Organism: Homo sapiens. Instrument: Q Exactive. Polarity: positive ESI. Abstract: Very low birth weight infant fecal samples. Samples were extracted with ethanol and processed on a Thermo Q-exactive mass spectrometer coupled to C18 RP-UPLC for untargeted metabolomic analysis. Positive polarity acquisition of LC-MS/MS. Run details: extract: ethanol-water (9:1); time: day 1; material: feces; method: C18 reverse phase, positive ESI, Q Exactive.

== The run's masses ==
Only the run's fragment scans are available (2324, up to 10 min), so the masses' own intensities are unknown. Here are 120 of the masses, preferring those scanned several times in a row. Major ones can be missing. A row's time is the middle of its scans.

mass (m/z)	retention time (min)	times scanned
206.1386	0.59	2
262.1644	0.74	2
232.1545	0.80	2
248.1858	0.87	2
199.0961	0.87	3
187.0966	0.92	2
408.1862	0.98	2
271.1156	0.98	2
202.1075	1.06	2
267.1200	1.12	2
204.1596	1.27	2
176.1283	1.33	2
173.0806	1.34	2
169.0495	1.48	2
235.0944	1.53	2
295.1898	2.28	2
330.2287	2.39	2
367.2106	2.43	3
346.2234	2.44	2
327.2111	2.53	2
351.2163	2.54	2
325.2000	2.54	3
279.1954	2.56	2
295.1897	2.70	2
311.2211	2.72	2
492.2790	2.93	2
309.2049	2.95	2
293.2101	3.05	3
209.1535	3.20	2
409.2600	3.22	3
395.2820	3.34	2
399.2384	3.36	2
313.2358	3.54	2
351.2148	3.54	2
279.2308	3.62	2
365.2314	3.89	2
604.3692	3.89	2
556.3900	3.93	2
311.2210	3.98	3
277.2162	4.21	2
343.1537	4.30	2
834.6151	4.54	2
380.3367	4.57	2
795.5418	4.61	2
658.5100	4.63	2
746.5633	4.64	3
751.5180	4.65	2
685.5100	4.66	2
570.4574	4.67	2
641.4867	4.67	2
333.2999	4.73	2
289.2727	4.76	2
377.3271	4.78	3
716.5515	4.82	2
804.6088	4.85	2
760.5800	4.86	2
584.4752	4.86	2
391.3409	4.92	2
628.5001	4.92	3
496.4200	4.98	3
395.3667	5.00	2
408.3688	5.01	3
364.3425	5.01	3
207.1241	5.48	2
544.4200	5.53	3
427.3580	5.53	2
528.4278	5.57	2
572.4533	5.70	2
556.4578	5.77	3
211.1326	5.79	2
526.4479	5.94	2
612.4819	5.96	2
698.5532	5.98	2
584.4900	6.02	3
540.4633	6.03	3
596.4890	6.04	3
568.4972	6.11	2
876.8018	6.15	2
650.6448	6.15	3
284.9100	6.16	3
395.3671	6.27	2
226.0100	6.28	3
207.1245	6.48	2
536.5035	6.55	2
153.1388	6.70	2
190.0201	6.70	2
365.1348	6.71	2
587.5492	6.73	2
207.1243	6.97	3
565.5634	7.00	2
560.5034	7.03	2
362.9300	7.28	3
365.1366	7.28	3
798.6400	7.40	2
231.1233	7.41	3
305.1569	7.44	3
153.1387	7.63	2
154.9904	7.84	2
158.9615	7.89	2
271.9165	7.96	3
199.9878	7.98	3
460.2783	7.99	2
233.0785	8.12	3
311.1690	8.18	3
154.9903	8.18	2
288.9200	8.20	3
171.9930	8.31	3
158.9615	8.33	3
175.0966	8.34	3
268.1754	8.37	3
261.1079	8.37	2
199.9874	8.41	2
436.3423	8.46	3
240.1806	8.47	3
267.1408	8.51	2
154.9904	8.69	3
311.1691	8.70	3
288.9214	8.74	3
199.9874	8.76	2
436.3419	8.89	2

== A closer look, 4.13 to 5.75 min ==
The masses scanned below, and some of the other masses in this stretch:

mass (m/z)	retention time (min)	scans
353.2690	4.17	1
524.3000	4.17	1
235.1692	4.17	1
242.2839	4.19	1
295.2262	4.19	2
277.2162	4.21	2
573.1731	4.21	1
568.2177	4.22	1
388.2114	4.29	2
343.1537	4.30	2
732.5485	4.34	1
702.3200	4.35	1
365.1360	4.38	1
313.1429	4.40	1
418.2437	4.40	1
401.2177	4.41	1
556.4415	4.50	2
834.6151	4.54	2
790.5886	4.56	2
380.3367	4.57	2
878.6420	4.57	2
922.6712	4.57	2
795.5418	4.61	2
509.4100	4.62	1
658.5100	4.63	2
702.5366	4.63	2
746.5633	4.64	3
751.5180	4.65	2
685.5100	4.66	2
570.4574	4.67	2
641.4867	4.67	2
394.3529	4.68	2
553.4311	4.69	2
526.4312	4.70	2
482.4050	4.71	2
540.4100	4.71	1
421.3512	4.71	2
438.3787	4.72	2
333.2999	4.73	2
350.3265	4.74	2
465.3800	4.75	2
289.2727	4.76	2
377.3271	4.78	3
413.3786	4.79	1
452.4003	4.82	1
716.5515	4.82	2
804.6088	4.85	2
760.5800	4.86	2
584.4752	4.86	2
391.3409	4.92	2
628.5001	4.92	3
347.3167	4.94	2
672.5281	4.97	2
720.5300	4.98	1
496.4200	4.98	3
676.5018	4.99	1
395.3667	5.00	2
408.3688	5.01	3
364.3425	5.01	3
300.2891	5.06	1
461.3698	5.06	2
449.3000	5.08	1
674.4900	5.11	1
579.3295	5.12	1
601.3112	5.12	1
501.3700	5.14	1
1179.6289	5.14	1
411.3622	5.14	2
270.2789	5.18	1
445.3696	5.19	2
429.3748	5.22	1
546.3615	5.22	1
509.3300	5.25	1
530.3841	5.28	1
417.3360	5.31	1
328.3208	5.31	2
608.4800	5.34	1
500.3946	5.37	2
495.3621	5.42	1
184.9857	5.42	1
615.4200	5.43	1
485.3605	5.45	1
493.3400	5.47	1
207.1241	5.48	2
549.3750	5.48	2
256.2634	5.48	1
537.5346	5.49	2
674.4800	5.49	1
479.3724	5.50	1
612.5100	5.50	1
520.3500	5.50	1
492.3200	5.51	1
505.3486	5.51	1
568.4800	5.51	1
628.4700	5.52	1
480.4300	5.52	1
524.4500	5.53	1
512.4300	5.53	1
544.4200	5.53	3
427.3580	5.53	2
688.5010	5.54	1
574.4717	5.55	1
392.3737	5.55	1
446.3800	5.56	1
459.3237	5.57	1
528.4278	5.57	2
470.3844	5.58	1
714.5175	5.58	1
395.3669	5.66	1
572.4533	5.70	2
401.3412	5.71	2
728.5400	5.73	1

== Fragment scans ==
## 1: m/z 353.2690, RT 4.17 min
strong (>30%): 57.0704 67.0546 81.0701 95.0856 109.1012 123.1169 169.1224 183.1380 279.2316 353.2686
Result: Ion formula C21H37O4+; adduct and structure open. (p = 1.00).
Peaks:
- 57.0704 C4H9+
- 67.0546 C5H7+
- 81.0701 C6H9+
- 95.0856 C7H11+
- 109.1012 C8H13+
- 123.1169 C9H15+
- 169.1224 C10H17O2+
- 183.1380 C11H19O2+
- 279.2316 C18H31O2+ (loss of C3H6O2)
- 353.2686 precursor

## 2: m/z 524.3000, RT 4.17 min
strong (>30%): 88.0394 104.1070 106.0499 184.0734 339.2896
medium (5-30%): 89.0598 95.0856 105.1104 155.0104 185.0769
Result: Lipid LPS 18:1 (C24H46NO9P, [M+H]+); chains and positions are not fixed. (p = 0.90).
Peaks:
- 88.0394 C3H6NO2+
- 89.0598 C4H9O2+
- 95.0856 C7H11+
- 104.1070 C5H14NO+
- 106.0499 C3H8NO3+
- 155.0104 C3H8O5P+
- 184.0734 C5H15NO4P+
- 339.2896 C21H39O3+

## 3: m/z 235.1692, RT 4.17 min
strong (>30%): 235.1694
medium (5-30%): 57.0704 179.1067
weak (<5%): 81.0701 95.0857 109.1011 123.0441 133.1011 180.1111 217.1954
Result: Ion C15H23O2+, likely [M+H]+ of C15H22O2; structure open. (p = 0.99).
Candidates for C15H22O2 [M+H]+, with the chance of each:
- 3,5-Ditert-butyl-4-hydroxybenzaldehyde, CC(C)(C)c1cc(C=O)cc(C(C)(C)C)c1O (0.22)
- 3,5-Di-tert-butylsalicylaldehyde, CC(C)(C)c1cc(C=O)c(O)c(C(C)(C)C)c1 (0.13)
- 3,5-Di-tert-butylbenzoic acid, CC(C)(C)c1cc(C(=O)O)cc(C(C)(C)C)c1 (0.04)
- other (0.61)
Peaks:
- 57.0704 C4H9+
- 81.0701 C6H9+
- 95.0857 C7H11+
- 109.1011 C8H13+
- 123.0441 C7H7O2+
- 133.1011 C10H13+
- 179.1067 C11H15O2+ (loss of C4H8)
- 235.1694 precursor

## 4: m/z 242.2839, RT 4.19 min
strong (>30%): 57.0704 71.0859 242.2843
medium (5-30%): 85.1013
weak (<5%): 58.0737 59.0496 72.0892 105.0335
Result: Ion formula C16H36N+; adduct and structure open. (p = 1.00). Likely class: Organonitrogen compounds.
Peaks:
- 57.0704 C4H9+
- 71.0859 C5H11+
- 85.1013 C6H13+
- 242.2843 precursor

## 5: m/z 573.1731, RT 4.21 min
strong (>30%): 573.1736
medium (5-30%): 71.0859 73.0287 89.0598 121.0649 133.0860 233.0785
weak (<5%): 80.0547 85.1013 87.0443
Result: Ion C30H30NaO10+, likely [M+Na]+ of C30H30O10; structure open. This ion alone may not settle the call. (p = 0.92).
Peaks:
- 71.0859 C5H11+
- 73.0287 C3H5O2+
- 85.1013 C6H13+
- 87.0443 C4H7O2+
- 89.0598 C4H9O2+
- 121.0649 C8H9O+
- 133.0860 C6H13O3+
- 233.0785 C11H14NaO4+
- 573.1736 precursor

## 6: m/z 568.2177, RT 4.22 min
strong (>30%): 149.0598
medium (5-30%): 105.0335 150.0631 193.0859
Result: Elutes with scan 5, and together they fit one molecule, C30H30O10, as [M+Na]+ there and [M+NH4]+ here. That would make the ion C30H34NO10+.
Candidates for C30H30O10 [M+NH4]+, with the chance of each:
- O=C(OCCOCCOC(=O)c1ccccc1C(=O)OCCOCCOC(=O)c1ccccc1)c1ccccc1 (in silico) (0.19)
- other (0.81)
Peaks:
- 105.0335 C7H5O+
- 149.0598 C9H9O2+
- 193.0859 C11H13O3+

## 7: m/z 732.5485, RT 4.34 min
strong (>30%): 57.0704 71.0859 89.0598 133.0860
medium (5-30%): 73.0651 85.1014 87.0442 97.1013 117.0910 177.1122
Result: Ion C36H78NO13+, likely [M+NH4]+ of C36H74O13; structure open. (p = 0.91). Likely class: Organooxygen compounds.
Candidates for C36H74O13 [M+NH4]+, with the chance of each:
- CCCCCCCCCCCCOCCOCCOCCOCCOCCOCCOCCOCCOCCOCCOCCOCCO (0.46)
- other (0.54)
Peaks:
- 57.0704 C4H9+
- 71.0859 C5H11+
- 73.0651 C4H9O+
- 85.1014 C6H13+
- 87.0442 C4H7O2+
- 89.0598 C4H9O2+
- 97.1013 C7H13+
- 117.0910 C6H13O2+
- 133.0860 C6H13O3+
- 177.1122 C8H17O4+

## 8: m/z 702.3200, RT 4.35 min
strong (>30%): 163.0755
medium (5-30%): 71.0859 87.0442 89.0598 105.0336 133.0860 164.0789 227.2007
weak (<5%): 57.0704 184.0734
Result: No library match. No confident formula. Fragments with one fitting formula: 89.0598 C4H9O2+, 87.0442 C4H7O2+, 71.0859 C5H11+. Commonly read as 89.0598 (polyethylene glycol unit), though other structures fit.

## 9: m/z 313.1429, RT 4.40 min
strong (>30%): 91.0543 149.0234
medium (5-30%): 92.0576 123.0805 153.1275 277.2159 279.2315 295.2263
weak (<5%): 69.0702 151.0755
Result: Likely Benzyl butyl phthalate, CCCCOC(=O)c1ccccc1C(=O)OCc1ccccc1 or a close isomer (C19H20O4, [M+H]+). (p = 0.87). Likely class: Benzene and substituted derivatives.
Peaks:
- 69.0702 C5H9+
- 91.0543 C7H7+
- 123.0805 C8H11O+
- 149.0234 C8H5O3+
- 151.0755 C9H11O2+

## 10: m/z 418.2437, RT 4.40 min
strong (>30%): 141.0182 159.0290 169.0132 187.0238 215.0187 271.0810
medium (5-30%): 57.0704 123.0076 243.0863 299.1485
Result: Ion C20H36NO8+, likely [M+NH4]+ of C20H32O8; structure open. (p = 0.98). Likely class: Carboxylic acids and derivatives.
Peaks:
- 57.0704 C4H9+
- 141.0182 C6H5O4+
- 159.0290 C6H7O5+
- 169.0132 C7H5O5+
- 187.0238 C7H7O6+
- 215.0187 C8H7O7+
- 243.0863 C11H15O6+
- 299.1485 C15H23O6+

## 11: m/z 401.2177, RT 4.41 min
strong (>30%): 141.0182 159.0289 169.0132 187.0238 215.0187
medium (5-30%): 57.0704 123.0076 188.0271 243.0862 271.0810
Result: Elutes with scan 10, and the two masses fit one molecule, C20H32O8, as [M+NH4]+ there and [M+H]+ here. The ion is then C20H33O8+.
Peaks:
- 57.0704 C4H9+
- 141.0182 C6H5O4+
- 159.0289 C6H7O5+
- 169.0132 C7H5O5+
- 187.0238 C7H7O6+
- 215.0187 C8H7O7+
- 243.0862 C11H15O6+
- 271.0810 C12H15O7+

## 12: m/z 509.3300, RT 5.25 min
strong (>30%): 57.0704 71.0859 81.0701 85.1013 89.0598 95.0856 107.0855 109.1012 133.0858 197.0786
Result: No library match. No confident formula. Fragments with one fitting formula: 109.1012 C8H13+, 107.0855 C8H11+, 95.0856 C7H11+, 89.0598 C4H9O2+, 85.1013 C6H13+, 81.0701 C6H9+, 71.0859 C5H11+, 57.0704 C4H9+. Commonly read as 89.0598 (polyethylene glycol unit), though other structures fit.

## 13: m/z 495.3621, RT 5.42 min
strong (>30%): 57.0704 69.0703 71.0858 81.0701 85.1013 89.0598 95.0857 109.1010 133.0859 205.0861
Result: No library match. No confident formula. Fragments with one fitting formula: 109.1010 C8H13+, 95.0857 C7H11+, 89.0598 C4H9O2+, 85.1013 C6H13+, 81.0701 C6H9+, 71.0858 C5H11+, 69.0703 C5H9+, 57.0704 C4H9+. Commonly read as 89.0598 (polyethylene glycol unit), though other structures fit.

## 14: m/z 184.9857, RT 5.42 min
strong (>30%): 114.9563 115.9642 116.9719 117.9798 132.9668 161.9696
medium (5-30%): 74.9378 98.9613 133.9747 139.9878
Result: Likely inorganic or metal-containing ion. (p = 0.80)

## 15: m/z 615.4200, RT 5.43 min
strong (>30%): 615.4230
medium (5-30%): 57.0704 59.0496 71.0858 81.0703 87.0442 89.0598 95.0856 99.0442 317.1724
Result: Best ion formula, uncertain: C35H60NaO7+. This scan alone may not settle the call. (p = 0.72).
Peaks:
- 57.0704 C4H9+
- 59.0496 C3H7O+
- 71.0858 C5H11+
- 81.0703 C6H9+
- 87.0442 C4H7O2+
- 95.0856 C7H11+
- 99.0442 C5H7O2+
- 317.1724 C17H26NaO4+
- 615.4230 precursor

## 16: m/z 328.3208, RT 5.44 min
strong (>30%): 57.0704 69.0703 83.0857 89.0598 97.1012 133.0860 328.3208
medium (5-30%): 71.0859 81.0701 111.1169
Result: Ion C20H42NO2+, likely [M+H]+ of C20H41NO2; structure open. (p = 0.77).
Peaks:
- 57.0704 C4H9+
- 69.0703 C5H9+
- 71.0859 C5H11+
- 81.0701 C6H9+
- 83.0857 C6H11+
- 97.1012 C7H13+
- 111.1169 C8H15+
- 328.3208 precursor

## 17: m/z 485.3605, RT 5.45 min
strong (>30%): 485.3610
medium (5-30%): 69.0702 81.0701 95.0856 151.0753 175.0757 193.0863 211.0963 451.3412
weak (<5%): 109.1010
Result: Ion C29H50NaO4+, likely [M+Na]+ of C29H50O4; structure open. This ion alone may not settle the call. (p = 0.81).
Peaks:
- 69.0702 C5H9+
- 81.0701 C6H9+
- 95.0856 C7H11+
- 109.1010 C8H13+
- 151.0753 C9H11O2+
- 175.0757 C11H11O2+
- 193.0863 C11H13O3+
- 211.0963 C11H15O4+
- 485.3610 precursor

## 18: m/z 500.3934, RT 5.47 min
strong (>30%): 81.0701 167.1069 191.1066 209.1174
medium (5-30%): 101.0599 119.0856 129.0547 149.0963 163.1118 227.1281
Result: Ion C28H54NO6+, likely [M+NH4]+ of C28H50O6; structure open. This scan alone may not settle the call. (p = 0.83).
Peaks:
- 81.0701 C6H9+
- 101.0599 C5H9O2+
- 119.0856 C9H11+
- 129.0547 C6H9O3+
- 149.0963 C10H13O+
- 163.1118 C11H15O+
- 167.1069 C10H15O2+
- 191.1066 C12H15O2+
- 209.1174 C12H17O3+
- 227.1281 C12H19O4+

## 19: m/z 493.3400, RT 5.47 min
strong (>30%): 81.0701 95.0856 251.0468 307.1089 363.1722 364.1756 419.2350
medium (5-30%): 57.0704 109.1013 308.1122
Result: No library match. No confident formula. Fragments with one fitting formula: 109.1013 C8H13+, 95.0856 C7H11+, 81.0701 C6H9+, 57.0704 C4H9+.

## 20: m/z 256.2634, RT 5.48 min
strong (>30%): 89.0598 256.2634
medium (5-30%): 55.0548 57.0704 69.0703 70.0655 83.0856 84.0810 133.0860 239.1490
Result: Ion C16H34NO+, likely [M+H]+ of C16H33NO; structure open.

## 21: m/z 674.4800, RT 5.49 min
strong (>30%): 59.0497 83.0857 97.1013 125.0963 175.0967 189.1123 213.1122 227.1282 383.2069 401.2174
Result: Best ion formula, uncertain: C36H68NO10+.
Peaks:
- 59.0497 C3H7O+
- 83.0857 C6H11+
- 97.1013 C7H13+
- 125.0963 C8H13O+
- 175.0967 C8H15O4+
- 189.1123 C9H17O4+
- 213.1122 C11H17O4+
- 227.1282 C12H19O4+
- 401.2174 C20H33O8+

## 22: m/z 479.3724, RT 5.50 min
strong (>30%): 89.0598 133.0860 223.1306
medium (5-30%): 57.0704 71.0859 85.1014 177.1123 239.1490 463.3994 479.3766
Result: Best ion formula, uncertain: C27H52NaO5+. (p = 0.78).
Peaks:
- 57.0704 C4H9+
- 71.0859 C5H11+
- 85.1014 C6H13+
- 223.1306 C11H20NaO3+
- 479.3766 precursor

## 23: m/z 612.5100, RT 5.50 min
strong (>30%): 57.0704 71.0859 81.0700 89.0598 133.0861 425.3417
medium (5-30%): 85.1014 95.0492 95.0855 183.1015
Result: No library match. No confident formula. Fragments with one fitting formula: 95.0855 C7H11+, 89.0598 C4H9O2+, 85.1014 C6H13+, 81.0700 C6H9+, 71.0859 C5H11+, 57.0704 C4H9+. Commonly read as 89.0598 (polyethylene glycol unit), though other structures fit.

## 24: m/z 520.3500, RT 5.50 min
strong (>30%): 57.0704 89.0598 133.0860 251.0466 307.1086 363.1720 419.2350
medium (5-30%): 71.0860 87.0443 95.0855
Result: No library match. No confident formula. Fragments with one fitting formula: 95.0855 C7H11+, 89.0598 C4H9O2+, 87.0443 C4H7O2+, 71.0860 C5H11+, 57.0704 C4H9+. Commonly read as 89.0598 (polyethylene glycol unit), though other structures fit.

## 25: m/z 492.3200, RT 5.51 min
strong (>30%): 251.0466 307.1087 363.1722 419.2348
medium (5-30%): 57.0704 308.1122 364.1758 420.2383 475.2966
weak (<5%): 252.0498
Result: Tentatively bis(2,4-ditert-butylphenyl) hydrogen phosphate, CC(C)(C)c1ccc(OP(=O)(O)Oc2ccc(C(C)(C)C)cc2C(C)(C)C)c(C(C)(C)C)c1 (C28H43O4P, [M+NH4]+). (p = 0.64). Likely class: Organic phosphoric acids and derivatives.
Candidates for C28H43O4P [M+NH4]+, with the chance of each:
- bis(2,4-ditert-butylphenyl) hydrogen phosphate, CC(C)(C)c1ccc(OP(=O)(O)Oc2ccc(C(C)(C)C)cc2C(C)(C)C)c(C(C)(C)C)c1 (0.64)
- bis(2,6-ditert-butylphenyl) hydrogen phosphate, CC(C)(C)c1cccc(C(C)(C)C)c1OP(=O)(O)Oc1c(C(C)(C)C)cccc1C(C)(C)C (0.04)
- bis(3,5-ditert-butylphenyl) hydrogen phosphate, CC(C)(C)c1cc(OP(=O)(O)Oc2cc(C(C)(C)C)cc(C(C)(C)C)c2)cc(C(C)(C)C)c1 (0.03)
- other (0.29)
Peaks:
- 57.0704 C4H9+
- 251.0466 C12H12O4P+
- 307.1087 C16H20O4P+
- 363.1722 C20H28O4P+
- 419.2348 C24H36O4P+ (loss of C4H11N)
- 475.2966 C28H44O4P+ (loss of NH3)

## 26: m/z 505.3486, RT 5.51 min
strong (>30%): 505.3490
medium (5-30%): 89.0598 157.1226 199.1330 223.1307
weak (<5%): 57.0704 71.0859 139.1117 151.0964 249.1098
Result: Ion C28H50NaO6+, likely [M+Na]+ of C28H50O6; structure open. This ion alone may not settle the call. (p = 0.77).
Peaks:
- 57.0704 C4H9+
- 71.0859 C5H11+
- 139.1117 C9H15O+
- 151.0964 C6H15O4+
- 157.1226 C9H17O2+
- 199.1330 C11H19O3+
- 223.1307 C11H20NaO3+
- 249.1098 C12H18NaO4+
- 505.3490 precursor

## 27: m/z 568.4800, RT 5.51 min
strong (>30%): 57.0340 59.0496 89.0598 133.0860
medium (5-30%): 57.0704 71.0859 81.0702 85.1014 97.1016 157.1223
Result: Ion C30H66NO8+, likely [M+NH4]+ of C30H62O8; structure open. (p = 0.79).
Peaks:
- 57.0340 C3H5O+
- 57.0704 C4H9+
- 59.0496 C3H7O+
- 71.0859 C5H11+
- 81.0702 C6H9+
- 85.1014 C6H13+
- 97.1016 C7H13+
- 157.1223 C9H17O2+

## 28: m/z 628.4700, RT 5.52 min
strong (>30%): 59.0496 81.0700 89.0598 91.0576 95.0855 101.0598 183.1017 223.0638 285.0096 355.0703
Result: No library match. No confident formula. Fragments with one fitting formula: 95.0855 C7H11+, 89.0598 C4H9O2+, 81.0700 C6H9+, 59.0496 C3H7O+. Commonly read as 89.0598 (polyethylene glycol unit), though other structures fit.

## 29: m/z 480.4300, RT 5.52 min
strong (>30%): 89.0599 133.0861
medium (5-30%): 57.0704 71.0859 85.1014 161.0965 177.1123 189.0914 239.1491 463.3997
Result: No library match. No confident formula. Fragments with one fitting formula: 89.0599 C4H9O2+, 85.1014 C6H13+, 71.0859 C5H11+, 57.0704 C4H9+. Commonly read as 89.0599 (polyethylene glycol unit), though other structures fit.

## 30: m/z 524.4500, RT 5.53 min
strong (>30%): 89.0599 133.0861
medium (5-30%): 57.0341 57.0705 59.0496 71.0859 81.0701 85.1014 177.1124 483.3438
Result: [M+NH4]+ of C28H58O7; a weak lead is CCCCCCCCCCCCCCCCOCCOCCOCCOCCOCCOCCO or something close to it. (p = 0.51).
Candidates for C28H58O7 [M+NH4]+, with the chance of each:
- CCCCCCCCCCCCCCCCOCCOCCOCCOCCOCCOCCO (0.18)
- CCCCCCCCCCCCCCCCOCC(COCCOCCOCCOCCO)OC (in silico) (0.04)
- other (0.78)
Peaks:
- 57.0341 C3H5O+
- 57.0705 C4H9+
- 59.0496 C3H7O+
- 71.0859 C5H11+
- 81.0701 C6H9+
- 85.1014 C6H13+

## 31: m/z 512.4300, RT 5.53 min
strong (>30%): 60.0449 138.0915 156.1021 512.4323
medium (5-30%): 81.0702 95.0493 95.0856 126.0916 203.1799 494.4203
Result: Best ion formula, uncertain: C30H58NO5+. This scan alone may not settle the call. (p = 0.70).
Peaks:
- 81.0702 C6H9+
- 95.0493 C6H7O+
- 95.0856 C7H11+
- 156.1021 C8H14NO2+
- 203.1799 C15H23+
- 494.4203 C30H56NO4+ (loss of H2O)
- 512.4323 precursor

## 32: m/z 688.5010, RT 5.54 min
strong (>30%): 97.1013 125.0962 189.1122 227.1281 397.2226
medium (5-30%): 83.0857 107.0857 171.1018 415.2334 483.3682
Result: Best ion formula, uncertain: C37H70NO10+.
Peaks:
- 83.0857 C6H11+
- 97.1013 C7H13+
- 107.0857 C8H11+
- 125.0962 C8H13O+
- 171.1018 C9H15O3+
- 189.1122 C9H17O4+
- 227.1281 C12H19O4+
- 415.2334 C21H35O8+
- 483.3682 C28H51O6+

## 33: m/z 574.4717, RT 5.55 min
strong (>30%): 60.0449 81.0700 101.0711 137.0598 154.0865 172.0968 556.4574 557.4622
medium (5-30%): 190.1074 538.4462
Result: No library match. No confident formula. Fragments with one fitting formula: 101.0711 C4H9N2O+, 81.0700 C6H9+, 60.0449 C2H6NO+.

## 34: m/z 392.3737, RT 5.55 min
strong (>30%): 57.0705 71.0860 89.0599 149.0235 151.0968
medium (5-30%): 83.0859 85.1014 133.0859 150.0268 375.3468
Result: Ion formula C22H50NO4+; adduct and structure open. (p = 0.97).
Peaks:
- 57.0705 C4H9+
- 71.0860 C5H11+
- 83.0859 C6H11+
- 85.1014 C6H13+
- 151.0968 C6H15O4+
- 375.3468 C22H47O4+ (loss of NH3)

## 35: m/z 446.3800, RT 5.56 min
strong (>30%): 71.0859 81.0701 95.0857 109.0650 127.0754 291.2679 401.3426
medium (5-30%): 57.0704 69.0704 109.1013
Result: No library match. No confident formula. Fragments with one fitting formula: 109.1013 C8H13+, 95.0857 C7H11+, 81.0701 C6H9+, 71.0859 C5H11+, 69.0704 C5H9+, 57.0704 C4H9+.

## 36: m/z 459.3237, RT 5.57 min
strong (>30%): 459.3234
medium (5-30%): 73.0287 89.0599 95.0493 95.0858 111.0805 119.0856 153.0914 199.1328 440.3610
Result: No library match. No confident formula. Fragments with one fitting formula: 119.0856 C9H11+, 95.0858 C7H11+, 89.0599 C4H9O2+, 73.0287 C3H5O2+. Commonly read as 89.0599 (polyethylene glycol unit), though other structures fit.

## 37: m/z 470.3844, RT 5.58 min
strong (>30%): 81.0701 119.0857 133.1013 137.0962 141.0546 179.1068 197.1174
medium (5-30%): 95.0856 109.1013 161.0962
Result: Ion C27H52NO5+, likely [M+NH4]+ of C27H48O5; structure open. (p = 0.77).
Peaks:
- 81.0701 C6H9+
- 95.0856 C7H11+
- 109.1013 C8H13+
- 119.0857 C9H11+
- 133.1013 C10H13+
- 137.0962 C9H13O+
- 141.0546 C7H9O3+
- 161.0962 C11H13O+
- 179.1068 C11H15O2+
- 197.1174 C11H17O3+

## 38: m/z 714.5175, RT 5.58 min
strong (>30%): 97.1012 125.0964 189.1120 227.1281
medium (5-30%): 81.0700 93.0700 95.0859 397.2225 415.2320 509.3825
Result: Best ion formula, uncertain: C39H72NO10+.
Peaks:
- 81.0700 C6H9+
- 93.0700 C7H9+
- 95.0859 C7H11+
- 97.1012 C7H13+
- 125.0964 C8H13O+
- 189.1120 C9H17O4+
- 227.1281 C12H19O4+
- 397.2225 C21H33O7+
- 415.2320 C21H35O8+
- 509.3825 C30H53O6+

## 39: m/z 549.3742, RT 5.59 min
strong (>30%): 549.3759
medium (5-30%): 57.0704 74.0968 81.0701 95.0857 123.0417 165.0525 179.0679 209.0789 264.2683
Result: Ion C30H54NaO7+, likely [M+Na]+ of C30H54O7; structure open. This ion alone may not settle the call. (p = 0.77).
Peaks:
- 57.0704 C4H9+
- 81.0701 C6H9+
- 95.0857 C7H11+
- 123.0417 C5H8NaO2+
- 165.0525 C7H10NaO3+
- 179.0679 C8H12NaO3+
- 209.0789 C9H14NaO4+
- 549.3759 precursor

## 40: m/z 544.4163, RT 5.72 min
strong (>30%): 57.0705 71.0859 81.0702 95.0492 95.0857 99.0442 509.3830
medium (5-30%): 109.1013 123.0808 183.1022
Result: Comes out with scan 39, and the two masses fit one molecule, C30H54O7, as [M+Na]+ there and [M+NH4]+ here. That would make the ion C30H58NO7+.
Peaks:
- 57.0705 C4H9+
- 71.0859 C5H11+
- 81.0702 C6H9+
- 95.0492 C6H7O+
- 95.0857 C7H11+
- 99.0442 C5H7O2+
- 109.1013 C8H13+
- 123.0808 C8H11O+
- 183.1022 C10H15O3+
- 509.3830 C30H53O6+ (loss of H2O + NH3)

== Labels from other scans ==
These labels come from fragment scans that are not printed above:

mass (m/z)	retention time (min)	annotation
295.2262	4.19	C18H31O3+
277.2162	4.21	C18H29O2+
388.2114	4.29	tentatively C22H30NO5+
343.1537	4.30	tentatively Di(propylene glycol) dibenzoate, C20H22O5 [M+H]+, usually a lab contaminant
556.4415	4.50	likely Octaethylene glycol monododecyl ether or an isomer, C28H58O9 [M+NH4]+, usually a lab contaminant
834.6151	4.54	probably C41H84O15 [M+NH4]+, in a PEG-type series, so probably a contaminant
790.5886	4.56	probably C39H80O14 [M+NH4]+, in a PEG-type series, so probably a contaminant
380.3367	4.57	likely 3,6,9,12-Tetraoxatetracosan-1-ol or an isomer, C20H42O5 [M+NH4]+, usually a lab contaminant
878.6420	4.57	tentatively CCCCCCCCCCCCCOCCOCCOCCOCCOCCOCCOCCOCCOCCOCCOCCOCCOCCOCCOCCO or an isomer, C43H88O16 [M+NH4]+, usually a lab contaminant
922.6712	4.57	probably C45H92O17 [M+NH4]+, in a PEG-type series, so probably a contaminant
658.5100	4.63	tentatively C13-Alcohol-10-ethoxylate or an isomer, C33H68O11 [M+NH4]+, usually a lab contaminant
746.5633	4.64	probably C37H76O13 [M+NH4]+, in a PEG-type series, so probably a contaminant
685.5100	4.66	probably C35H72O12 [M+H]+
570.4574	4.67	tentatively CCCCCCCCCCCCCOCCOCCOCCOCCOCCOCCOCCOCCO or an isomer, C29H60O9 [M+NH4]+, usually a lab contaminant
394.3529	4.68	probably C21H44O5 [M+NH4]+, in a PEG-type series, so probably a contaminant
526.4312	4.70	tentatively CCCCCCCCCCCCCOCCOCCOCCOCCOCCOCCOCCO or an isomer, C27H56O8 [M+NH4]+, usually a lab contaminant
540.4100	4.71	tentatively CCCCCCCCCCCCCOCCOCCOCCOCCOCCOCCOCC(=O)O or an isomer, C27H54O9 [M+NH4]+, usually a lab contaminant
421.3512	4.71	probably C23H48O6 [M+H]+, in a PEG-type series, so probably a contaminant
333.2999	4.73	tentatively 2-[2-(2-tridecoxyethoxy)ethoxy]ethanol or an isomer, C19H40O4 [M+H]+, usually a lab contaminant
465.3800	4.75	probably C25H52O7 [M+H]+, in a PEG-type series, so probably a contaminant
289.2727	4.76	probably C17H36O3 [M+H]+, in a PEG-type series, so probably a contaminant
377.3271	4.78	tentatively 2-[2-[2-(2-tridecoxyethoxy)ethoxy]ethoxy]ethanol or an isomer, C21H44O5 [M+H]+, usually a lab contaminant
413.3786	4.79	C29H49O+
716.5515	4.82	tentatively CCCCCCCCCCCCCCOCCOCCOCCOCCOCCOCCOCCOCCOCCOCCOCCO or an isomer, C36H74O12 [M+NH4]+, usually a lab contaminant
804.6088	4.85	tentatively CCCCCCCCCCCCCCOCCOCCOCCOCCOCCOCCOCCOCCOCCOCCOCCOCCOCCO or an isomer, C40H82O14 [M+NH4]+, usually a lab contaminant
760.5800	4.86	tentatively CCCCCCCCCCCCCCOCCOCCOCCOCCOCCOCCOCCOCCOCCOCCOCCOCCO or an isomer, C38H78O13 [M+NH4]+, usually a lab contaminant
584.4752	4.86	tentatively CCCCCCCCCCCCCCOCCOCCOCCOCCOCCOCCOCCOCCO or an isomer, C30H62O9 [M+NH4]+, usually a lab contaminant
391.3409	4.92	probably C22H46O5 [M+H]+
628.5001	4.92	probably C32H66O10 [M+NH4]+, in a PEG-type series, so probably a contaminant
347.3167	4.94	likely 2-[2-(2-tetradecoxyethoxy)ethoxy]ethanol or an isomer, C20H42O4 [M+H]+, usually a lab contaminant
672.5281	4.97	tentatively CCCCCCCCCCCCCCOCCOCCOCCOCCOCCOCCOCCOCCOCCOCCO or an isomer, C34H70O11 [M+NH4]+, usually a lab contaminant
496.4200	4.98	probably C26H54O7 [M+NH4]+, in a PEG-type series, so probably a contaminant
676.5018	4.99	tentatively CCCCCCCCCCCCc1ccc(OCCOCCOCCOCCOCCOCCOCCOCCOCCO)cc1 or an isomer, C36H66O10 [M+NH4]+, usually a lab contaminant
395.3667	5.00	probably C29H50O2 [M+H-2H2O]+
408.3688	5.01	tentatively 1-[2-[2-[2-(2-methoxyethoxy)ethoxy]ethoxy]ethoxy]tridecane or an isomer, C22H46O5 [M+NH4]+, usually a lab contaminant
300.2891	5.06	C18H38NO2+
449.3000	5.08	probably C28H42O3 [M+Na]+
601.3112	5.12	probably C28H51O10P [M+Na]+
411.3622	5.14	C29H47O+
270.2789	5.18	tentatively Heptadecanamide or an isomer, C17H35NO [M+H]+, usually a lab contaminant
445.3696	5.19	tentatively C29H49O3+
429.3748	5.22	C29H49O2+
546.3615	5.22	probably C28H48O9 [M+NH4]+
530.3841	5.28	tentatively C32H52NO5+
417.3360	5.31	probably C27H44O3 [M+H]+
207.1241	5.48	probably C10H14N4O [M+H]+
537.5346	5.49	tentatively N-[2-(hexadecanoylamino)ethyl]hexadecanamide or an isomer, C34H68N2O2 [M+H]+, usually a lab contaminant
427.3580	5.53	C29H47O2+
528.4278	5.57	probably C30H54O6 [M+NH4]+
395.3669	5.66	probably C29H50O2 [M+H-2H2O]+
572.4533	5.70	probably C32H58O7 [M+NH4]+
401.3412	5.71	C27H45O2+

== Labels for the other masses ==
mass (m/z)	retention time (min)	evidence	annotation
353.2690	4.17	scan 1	C21H37O4+
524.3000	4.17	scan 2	LPS 18:1, C24H46NO9P [M+H]+
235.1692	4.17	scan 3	probably C15H22O2 [M+H]+
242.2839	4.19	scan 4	C16H36N+
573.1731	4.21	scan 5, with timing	probably [M+Na]+ of the molecule that gives 568.2177 (C30H30O10)
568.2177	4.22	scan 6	probably C30H30O10 [M+NH4]+
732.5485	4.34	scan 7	probably C36H74O13 [M+NH4]+, in a PEG-type series, so probably a contaminant
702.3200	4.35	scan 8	unknown
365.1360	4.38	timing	probably [M+Na]+ of the molecule that gives 343.1537 (tentatively Di(propylene glycol) dibenzoate), usually a lab contaminant
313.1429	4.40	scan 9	likely Benzyl butyl phthalate or an isomer, C19H20O4 [M+H]+, usually a lab contaminant
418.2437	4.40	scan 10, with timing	probably [M+NH4]+ of the molecule that gives 401.2177 (C20H32O8)
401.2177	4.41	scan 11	probably C20H32O8 [M+H]+
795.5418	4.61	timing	probably [M+Na]+ of the molecule that gives 790.5886 (C39H80O14), in a PEG-type series, so probably a contaminant
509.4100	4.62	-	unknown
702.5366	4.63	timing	probably [M+NH4]+ of the molecule that gives 685.5100 (C35H72O12)
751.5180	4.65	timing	probably [M+Na]+ of the molecule that gives 746.5633 (C37H76O13), in a PEG-type series, so probably a contaminant
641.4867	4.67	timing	probably [M+H]+ of the molecule that gives 658.5100 (tentatively C13-Alcohol-10-ethoxylate or an isomer), usually a lab contaminant
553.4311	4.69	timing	probably [M+H]+ of the molecule that gives 570.4574 (tentatively CCCCCCCCCCCCCOCCOCCOCCOCCOCCOCCOCCOCCO or an isomer), usually a lab contaminant
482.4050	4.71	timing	probably [M+NH4]+ of the molecule that gives 465.3800 (C25H52O7), in a PEG-type series, so probably a contaminant
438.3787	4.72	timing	probably [M+NH4]+ of the molecule that gives 421.3512 (C23H48O6), in a PEG-type series, so probably a contaminant
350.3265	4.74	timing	probably [M+NH4]+ of the molecule that gives 333.2999 (tentatively 2-[2-(2-tridecoxyethoxy)ethoxy]ethanol or an isomer), usually a lab contaminant
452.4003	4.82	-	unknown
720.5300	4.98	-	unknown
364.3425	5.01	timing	probably [M+NH4]+ of the molecule that gives 347.3167 (likely 2-[2-(2-tetradecoxyethoxy)ethoxy]ethanol or an isomer), usually a lab contaminant
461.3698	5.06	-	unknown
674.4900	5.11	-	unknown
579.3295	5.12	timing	probably [M+H]+ of the molecule that gives 601.3112 (C28H51O10P)
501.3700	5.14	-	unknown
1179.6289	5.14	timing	probably [2M+Na]+ of the molecule that gives 601.3112 (C28H51O10P)
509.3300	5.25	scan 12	unknown
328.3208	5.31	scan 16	probably C20H41NO2 [M+H]+
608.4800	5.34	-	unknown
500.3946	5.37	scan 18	probably C28H50O6 [M+NH4]+
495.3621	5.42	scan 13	unknown
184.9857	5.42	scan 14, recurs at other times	probably an inorganic or metal-containing ion (perhaps background, or a peak's tail)
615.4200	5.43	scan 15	tentatively C35H60NaO7+
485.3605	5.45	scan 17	probably C29H50O4 [M+Na]+
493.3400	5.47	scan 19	unknown
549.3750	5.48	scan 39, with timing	probably [M+Na]+ of the molecule that gives 544.4200 (C30H54O7)
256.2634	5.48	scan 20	probably C16H33NO [M+H]+
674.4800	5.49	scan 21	tentatively C36H68NO10+
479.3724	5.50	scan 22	tentatively C27H52NaO5+
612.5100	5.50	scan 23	unknown
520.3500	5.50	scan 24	unknown
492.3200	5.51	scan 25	tentatively bis(2,4-ditert-butylphenyl) hydrogen phosphate, C28H43O4P [M+NH4]+, usually a lab contaminant
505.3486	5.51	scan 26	probably C28H50O6 [M+Na]+
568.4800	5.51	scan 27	probably C30H62O8 [M+NH4]+
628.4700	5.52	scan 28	unknown
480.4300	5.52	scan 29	unknown
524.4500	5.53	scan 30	tentatively CCCCCCCCCCCCCCCCOCCOCCOCCOCCOCCOCCO or an isomer, C28H58O7 [M+NH4]+, usually a lab contaminant
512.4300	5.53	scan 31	tentatively C30H58NO5+
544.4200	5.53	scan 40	probably C30H54O7 [M+NH4]+
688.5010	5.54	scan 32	tentatively C37H70NO10+
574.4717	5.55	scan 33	unknown
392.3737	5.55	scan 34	C22H50NO4+
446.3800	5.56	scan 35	unknown
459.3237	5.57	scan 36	unknown
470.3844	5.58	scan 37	probably C27H48O5 [M+NH4]+
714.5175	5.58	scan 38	tentatively C39H72NO10+
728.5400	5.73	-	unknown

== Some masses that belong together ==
- At 4.22 min, 2 masses probably come from one molecule, C30H30O10: 568.2177 [M+NH4]+ and 573.1731 [M+Na]+.
- At 4.30 min, 2 masses probably come from one molecule, tentatively Di(propylene glycol) dibenzoate (C20H22O5), usually a lab contaminant: 343.1537 [M+H]+ and 365.1360 [M+Na]+.
- At 4.41 min, 2 masses probably come from one molecule, C20H32O8: 401.2177 [M+H]+ and 418.2437 [M+NH4]+.
- At 4.56 min, 2 masses probably come from one molecule, C39H80O14, in a PEG-type series, so probably a contaminant: 790.5886 [M+NH4]+ and 795.5418 [M+Na]+.
- At 4.63 min, 2 masses probably come from one molecule, tentatively C13-Alcohol-10-ethoxylate or an isomer (C33H68O11), usually a lab contaminant: 658.5100 [M+NH4]+ and 641.4867 [M+H]+.
- At 4.64 min, 2 masses probably come from one molecule, C37H76O13, in a PEG-type series, so probably a contaminant: 746.5633 [M+NH4]+ and 751.5180 [M+Na]+.
- At 4.66 min, 2 masses probably come from one molecule, C35H72O12: 685.5100 [M+H]+ and 702.5366 [M+NH4]+.
- At 4.67 min, 2 masses probably come from one molecule, tentatively CCCCCCCCCCCCCOCCOCCOCCOCCOCCOCCOCCOCCO or an isomer (C29H60O9), usually a lab contaminant: 570.4574 [M+NH4]+ and 553.4311 [M+H]+.
- At 4.71 min, 2 masses probably come from one molecule, C23H48O6, in a PEG-type series, so probably a contaminant: 421.3512 [M+H]+ and 438.3787 [M+NH4]+.
- At 4.73 min, 2 masses probably come from one molecule, tentatively 2-[2-(2-tridecoxyethoxy)ethoxy]ethanol or an isomer (C19H40O4), usually a lab contaminant: 333.2999 [M+H]+ and 350.3265 [M+NH4]+.
- At 4.75 min, 2 masses probably come from one molecule, C25H52O7, in a PEG-type series, so probably a contaminant: 465.3800 [M+H]+ and 482.4050 [M+NH4]+.
- At 4.94 min, 2 masses probably come from one molecule, likely 2-[2-(2-tetradecoxyethoxy)ethoxy]ethanol or an isomer (C20H42O4), usually a lab contaminant: 347.3167 [M+H]+ and 364.3425 [M+NH4]+.
- At 5.12 min, 3 masses probably come from one molecule, C28H51O10P: 601.3112 [M+Na]+, 579.3295 [M+H]+ and 1179.6289 [2M+Na]+.
- At 5.53 min, 2 masses probably come from one molecule, C30H54O7: 544.4200 [M+NH4]+ and 549.3750 [M+Na]+.